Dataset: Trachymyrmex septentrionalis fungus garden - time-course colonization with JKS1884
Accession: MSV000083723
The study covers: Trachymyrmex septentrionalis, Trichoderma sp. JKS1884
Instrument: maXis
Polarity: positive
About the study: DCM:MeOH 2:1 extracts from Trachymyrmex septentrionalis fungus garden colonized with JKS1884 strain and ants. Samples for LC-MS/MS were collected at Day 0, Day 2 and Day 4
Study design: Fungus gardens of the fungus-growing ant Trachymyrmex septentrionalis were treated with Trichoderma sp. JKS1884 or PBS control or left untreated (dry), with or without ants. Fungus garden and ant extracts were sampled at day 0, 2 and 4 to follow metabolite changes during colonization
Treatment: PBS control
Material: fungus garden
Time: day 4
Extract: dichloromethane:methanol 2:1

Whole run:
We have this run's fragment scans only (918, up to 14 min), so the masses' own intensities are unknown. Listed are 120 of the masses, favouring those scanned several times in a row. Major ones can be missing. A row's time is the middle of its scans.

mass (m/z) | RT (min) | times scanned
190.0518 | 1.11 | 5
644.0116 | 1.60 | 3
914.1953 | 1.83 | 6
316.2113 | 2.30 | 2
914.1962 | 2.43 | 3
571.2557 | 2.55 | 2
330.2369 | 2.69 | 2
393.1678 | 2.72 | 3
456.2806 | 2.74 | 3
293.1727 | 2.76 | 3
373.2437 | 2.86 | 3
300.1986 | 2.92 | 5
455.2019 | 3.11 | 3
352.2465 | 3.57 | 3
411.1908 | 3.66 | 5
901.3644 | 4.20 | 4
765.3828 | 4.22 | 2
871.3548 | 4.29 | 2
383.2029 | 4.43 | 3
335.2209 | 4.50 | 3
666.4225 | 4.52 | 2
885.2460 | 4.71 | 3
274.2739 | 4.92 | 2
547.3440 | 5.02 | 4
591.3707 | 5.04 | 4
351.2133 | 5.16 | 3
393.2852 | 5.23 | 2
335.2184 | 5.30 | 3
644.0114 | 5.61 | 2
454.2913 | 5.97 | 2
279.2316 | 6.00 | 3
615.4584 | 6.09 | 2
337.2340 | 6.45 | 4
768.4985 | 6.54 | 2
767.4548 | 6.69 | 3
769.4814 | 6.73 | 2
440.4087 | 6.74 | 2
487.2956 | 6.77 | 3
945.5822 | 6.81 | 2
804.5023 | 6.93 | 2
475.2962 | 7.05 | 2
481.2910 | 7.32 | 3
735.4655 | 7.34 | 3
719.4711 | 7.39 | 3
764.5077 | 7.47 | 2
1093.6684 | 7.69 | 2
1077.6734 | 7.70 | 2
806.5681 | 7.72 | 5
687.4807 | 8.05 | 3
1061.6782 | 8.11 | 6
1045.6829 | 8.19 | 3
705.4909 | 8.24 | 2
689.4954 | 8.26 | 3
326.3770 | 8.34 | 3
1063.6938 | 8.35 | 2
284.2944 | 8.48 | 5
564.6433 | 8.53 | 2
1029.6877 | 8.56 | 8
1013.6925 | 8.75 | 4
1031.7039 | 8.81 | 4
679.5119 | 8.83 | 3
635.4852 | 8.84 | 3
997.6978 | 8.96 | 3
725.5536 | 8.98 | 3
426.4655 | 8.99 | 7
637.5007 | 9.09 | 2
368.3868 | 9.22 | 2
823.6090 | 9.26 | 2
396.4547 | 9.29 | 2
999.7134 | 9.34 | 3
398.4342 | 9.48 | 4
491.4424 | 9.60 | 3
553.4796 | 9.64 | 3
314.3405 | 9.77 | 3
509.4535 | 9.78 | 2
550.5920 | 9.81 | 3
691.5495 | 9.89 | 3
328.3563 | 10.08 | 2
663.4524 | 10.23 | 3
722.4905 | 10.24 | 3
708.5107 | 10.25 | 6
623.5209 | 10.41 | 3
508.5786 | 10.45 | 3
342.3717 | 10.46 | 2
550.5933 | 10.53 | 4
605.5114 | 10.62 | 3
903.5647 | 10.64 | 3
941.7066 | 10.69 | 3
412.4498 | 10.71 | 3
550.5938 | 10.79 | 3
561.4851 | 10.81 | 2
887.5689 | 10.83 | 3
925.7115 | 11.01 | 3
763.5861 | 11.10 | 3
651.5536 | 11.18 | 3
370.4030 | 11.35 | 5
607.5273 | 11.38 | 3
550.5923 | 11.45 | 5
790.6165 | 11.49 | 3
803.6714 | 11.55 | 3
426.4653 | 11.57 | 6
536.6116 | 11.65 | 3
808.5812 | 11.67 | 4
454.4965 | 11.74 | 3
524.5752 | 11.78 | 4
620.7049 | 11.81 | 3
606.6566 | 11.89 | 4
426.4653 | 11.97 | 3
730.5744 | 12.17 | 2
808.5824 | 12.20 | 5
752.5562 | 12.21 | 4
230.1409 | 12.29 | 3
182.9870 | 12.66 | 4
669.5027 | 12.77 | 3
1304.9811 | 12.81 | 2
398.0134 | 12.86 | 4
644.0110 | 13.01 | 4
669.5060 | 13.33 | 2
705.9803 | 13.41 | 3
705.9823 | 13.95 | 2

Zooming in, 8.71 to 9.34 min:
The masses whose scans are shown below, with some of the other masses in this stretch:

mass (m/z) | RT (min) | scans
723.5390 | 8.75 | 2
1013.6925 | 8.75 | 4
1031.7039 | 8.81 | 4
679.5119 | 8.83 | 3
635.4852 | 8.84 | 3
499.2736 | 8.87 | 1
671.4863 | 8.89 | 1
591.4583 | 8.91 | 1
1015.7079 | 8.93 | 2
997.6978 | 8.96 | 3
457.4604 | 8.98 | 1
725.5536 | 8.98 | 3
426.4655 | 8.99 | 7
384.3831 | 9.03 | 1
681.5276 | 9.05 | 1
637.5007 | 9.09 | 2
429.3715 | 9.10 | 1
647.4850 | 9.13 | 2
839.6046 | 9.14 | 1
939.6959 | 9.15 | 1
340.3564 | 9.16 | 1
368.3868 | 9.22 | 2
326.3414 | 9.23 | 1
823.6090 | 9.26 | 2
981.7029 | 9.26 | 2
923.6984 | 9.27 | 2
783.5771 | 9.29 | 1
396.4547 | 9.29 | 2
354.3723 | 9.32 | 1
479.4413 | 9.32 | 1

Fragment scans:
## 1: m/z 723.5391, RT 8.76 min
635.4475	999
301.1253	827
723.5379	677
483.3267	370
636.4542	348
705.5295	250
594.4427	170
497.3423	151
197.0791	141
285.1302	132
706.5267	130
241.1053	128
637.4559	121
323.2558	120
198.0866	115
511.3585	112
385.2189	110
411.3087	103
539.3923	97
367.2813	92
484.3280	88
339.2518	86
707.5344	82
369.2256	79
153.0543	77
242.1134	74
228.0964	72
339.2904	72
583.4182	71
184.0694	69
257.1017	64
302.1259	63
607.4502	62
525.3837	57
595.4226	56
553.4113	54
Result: Tentative formulas, best first: C39H77N2NaO6P+, score 0.48. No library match.

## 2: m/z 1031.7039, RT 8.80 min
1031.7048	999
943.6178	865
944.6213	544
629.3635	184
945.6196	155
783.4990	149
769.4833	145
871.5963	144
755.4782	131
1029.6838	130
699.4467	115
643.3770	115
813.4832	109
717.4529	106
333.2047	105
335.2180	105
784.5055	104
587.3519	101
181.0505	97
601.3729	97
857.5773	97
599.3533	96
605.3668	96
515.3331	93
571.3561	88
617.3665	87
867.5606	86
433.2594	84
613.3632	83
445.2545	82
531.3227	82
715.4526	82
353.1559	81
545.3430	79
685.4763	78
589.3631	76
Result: Tentatively mannosyl undecaprenyl phosphate, CC(C)=CCCC(C)=CCCC(C)=CCCC(C)=CCCC(C)=CCCC(C)=CCCC(C)=CCCC(C)=CCCC(C)=CCCC(C)=CCCC(C)=CCOP(=O)(O)OC1OC(CO)C(O)C(O)C1O or a related isomer (C61H101O9P, [M+Na]+). This ion alone may not settle the call.
Assigned peaks: 181.0505 C9H9O4+ | 333.2047 C18H30NaO4+ | 353.1559 C25H21O2+ | 589.3631 C32H55NaO6P+ | 613.3632 C34H55NaO6P+ | 715.4526 C43H65NaO5P+ | 755.4782 C46H69NaO5P+ | 857.5773 C50H82O9P+ (C11H19Na lost) | 871.5963 C53H85NaO6P+ (C8H16O3 lost) | 943.6178 C56H89NaO8P+ (C5H12O lost) | 1031.7048 precursor

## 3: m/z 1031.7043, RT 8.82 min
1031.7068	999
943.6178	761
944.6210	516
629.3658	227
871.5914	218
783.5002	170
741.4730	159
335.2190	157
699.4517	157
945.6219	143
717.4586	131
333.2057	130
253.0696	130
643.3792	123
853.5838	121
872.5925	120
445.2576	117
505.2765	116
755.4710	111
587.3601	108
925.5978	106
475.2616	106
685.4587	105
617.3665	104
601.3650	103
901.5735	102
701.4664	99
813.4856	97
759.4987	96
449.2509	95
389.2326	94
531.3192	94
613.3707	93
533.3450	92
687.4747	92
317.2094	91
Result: Tentatively mannosyl undecaprenyl phosphate, CC(C)=CCCC(C)=CCCC(C)=CCCC(C)=CCCC(C)=CCCC(C)=CCCC(C)=CCCC(C)=CCCC(C)=CCCC(C)=CCCC(C)=CCOP(=O)(O)OC1OC(CO)C(O)C(O)C1O or a related isomer (C61H101O9P, [M+Na]+). This ion alone may not settle the call.
Assigned peaks: 253.0696 C10H14NaO6+ | 317.2094 C18H30NaO3+ | 335.2190 C18H32NaO4+ | 853.5838 C51H82O8P+ (C10H19NaO lost) | 901.5735 C53H83NaO8P+ (C8H18O lost) | 943.6178 C56H89NaO8P+ (C5H12O lost) | 1031.7068 precursor

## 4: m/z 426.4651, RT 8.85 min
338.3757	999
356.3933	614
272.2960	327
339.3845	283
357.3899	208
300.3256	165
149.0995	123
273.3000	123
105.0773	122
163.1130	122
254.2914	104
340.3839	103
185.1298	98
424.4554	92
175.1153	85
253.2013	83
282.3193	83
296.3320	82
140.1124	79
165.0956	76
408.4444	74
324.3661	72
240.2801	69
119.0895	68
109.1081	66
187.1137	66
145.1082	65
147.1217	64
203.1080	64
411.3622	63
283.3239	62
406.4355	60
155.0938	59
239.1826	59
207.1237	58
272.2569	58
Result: Ion formula probably C28H60NO+. A better scan would help confirm this.

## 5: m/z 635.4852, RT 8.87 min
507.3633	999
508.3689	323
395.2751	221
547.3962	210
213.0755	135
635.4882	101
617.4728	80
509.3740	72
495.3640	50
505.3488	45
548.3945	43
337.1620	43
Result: Tentative formulas, best first: C33H67N2O9+, score 0.33. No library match.

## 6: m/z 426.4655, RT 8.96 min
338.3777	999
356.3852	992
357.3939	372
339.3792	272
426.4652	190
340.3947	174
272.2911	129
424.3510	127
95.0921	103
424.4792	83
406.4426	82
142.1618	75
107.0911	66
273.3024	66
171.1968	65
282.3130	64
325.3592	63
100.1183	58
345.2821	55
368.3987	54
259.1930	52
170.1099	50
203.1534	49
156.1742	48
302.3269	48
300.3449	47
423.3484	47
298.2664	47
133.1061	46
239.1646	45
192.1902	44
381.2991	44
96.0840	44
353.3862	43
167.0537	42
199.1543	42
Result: Ion formula probably C28H60NO+.

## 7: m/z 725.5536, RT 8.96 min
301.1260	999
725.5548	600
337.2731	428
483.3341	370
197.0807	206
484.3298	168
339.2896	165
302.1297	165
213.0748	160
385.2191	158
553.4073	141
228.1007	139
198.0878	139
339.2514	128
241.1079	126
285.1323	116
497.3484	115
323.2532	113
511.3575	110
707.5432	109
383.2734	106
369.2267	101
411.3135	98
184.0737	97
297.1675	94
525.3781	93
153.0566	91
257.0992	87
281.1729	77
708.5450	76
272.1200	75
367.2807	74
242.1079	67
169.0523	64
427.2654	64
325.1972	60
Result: Ion formula probably C42H77O9+. This ion alone may not settle the call.

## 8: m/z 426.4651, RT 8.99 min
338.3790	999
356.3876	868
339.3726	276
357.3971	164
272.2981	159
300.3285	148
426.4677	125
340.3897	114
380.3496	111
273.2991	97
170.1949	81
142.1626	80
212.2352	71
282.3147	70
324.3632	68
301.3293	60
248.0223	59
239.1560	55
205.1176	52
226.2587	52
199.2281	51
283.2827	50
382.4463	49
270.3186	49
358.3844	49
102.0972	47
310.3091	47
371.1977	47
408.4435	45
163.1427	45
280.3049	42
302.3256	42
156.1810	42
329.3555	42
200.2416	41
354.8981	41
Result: Ion formula probably C28H60NO+.

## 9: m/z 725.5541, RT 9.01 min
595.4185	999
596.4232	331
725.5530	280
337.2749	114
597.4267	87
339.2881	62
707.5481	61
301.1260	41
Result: Ion formula probably C42H77O9+. This ion alone may not settle the call.

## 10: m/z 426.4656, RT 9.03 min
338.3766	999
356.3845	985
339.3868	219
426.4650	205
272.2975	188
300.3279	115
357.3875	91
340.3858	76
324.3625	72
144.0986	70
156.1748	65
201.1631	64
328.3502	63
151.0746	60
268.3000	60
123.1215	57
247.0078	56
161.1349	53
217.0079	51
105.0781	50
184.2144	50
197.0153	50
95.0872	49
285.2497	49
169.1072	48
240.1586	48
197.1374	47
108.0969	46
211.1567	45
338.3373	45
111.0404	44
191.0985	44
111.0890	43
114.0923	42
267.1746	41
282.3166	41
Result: Ion formula probably C28H60NO+.

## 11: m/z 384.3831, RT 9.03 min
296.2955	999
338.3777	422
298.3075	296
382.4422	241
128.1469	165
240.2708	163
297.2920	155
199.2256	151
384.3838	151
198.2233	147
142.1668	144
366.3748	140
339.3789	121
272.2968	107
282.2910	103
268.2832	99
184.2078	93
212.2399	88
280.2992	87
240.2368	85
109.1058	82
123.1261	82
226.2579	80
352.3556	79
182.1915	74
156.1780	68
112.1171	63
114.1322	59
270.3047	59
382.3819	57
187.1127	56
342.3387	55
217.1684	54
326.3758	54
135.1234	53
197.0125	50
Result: The ion is C24H50NO2+.
Assigned peaks: 182.1915 C12H24N+ | 184.2078 C12H26N+ | 198.2233 C13H28N+ (C11H22O2 lost) | 240.2708 C16H34N+ (C8H16O2 lost) | 272.2968 C17H38NO+ (C7H12O lost) | 296.2955 C19H38NO+ (C5H12O lost) | 338.3777 C23H48N+ (CH2O2 lost) | 342.3387 C21H44NO2+ (C3H6 lost) | 366.3748 C24H48NO+ (H2O lost)

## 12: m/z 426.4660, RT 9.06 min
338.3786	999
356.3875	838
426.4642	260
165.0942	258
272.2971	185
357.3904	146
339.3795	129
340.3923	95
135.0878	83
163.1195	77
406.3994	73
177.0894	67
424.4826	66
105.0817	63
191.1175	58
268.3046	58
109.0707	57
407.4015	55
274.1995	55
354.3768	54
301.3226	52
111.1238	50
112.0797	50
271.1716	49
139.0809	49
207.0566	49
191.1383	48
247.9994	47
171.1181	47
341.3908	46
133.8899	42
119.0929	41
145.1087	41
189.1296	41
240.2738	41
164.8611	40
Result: Ion formula probably C28H60NO+.

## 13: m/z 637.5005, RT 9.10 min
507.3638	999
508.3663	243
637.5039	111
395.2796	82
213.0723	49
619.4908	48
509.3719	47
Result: Tentative formulas, best first: C33H69N2O9+, score 0.12. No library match.

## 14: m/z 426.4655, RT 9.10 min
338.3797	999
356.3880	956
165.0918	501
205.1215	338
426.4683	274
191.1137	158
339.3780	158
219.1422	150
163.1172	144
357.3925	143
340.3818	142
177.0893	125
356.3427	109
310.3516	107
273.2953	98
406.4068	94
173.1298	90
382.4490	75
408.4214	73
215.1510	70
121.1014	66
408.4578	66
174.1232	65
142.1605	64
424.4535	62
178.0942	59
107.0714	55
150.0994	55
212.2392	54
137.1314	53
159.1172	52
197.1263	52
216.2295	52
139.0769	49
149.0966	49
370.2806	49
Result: Ion formula probably C28H60NO+.

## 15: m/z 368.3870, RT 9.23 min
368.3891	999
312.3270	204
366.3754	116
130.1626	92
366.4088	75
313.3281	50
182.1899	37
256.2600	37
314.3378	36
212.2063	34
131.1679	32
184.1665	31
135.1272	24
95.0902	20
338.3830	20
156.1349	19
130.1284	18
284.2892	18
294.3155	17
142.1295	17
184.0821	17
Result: Ion formula probably C24H50NO+. A better scan would help confirm this.

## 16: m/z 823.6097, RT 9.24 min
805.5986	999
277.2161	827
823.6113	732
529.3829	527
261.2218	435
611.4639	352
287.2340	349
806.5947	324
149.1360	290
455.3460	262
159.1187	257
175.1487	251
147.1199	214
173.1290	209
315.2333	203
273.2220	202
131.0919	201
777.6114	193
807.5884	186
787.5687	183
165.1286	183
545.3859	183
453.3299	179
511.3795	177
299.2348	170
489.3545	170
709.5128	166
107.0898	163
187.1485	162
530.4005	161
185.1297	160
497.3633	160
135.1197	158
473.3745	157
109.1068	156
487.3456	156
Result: Losses from the precursor: CH2O2 to 777.6114. Low-mass fragments fit 165.1286 C11H17O+, 159.1187 C12H15+. No confident formula. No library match.

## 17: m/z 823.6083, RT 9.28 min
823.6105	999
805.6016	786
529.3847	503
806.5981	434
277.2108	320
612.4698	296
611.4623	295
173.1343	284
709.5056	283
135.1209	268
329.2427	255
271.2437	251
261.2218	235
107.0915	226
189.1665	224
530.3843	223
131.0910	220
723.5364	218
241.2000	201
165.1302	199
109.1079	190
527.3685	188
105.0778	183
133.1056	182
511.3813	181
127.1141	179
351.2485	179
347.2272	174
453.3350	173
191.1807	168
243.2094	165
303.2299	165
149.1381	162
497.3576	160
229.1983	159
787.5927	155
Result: Losses from the precursor: H2O to 805.6016, 2 H2O to 787.5927. Low-mass fragments fit 173.1343 C13H17+. No confident formula. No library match.

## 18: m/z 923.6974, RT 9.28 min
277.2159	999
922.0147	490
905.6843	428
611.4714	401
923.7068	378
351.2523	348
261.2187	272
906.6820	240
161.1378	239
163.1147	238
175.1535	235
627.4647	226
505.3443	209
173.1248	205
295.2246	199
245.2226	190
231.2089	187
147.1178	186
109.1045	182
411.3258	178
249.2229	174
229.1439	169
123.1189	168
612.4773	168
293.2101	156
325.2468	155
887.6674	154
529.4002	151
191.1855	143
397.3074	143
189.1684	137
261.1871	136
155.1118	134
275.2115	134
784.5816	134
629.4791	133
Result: Losses from the precursor: NH3 to 906.6820. Low-mass fragments fit 147.1178 C11H15+. No confident formula. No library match.

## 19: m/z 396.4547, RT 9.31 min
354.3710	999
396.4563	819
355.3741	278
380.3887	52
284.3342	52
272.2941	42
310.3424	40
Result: Ion formula probably C27H58N+. A better scan would help confirm this. Some main peaks are unassigned, so the spectrum may be mixed.

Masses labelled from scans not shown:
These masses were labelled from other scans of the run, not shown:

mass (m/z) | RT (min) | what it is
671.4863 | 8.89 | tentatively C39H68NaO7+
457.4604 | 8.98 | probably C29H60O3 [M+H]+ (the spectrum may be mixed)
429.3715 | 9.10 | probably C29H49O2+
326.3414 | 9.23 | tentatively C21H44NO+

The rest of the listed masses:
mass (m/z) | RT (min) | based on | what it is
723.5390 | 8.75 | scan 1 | unassigned
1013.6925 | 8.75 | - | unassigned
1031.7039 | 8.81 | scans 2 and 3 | tentatively mannosyl undecaprenyl phosphate or an isomer, C61H101O9P [M+Na]+
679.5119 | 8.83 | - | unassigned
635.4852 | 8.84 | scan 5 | unassigned
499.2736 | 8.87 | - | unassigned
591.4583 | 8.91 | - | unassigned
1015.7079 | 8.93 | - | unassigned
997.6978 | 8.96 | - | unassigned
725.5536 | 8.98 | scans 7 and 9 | tentatively C42H77O9+
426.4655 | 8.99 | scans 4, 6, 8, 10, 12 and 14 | tentatively C28H60NO+
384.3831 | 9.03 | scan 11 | C24H50NO2+
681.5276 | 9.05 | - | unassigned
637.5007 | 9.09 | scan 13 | unassigned
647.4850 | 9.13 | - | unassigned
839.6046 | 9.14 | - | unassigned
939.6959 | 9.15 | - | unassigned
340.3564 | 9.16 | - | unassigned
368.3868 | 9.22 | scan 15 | tentatively C24H50NO+
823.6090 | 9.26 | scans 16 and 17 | unassigned
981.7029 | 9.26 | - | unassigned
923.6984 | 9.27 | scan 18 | unassigned
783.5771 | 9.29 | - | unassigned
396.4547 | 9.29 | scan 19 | tentatively C27H58N+ (the spectrum may be mixed)
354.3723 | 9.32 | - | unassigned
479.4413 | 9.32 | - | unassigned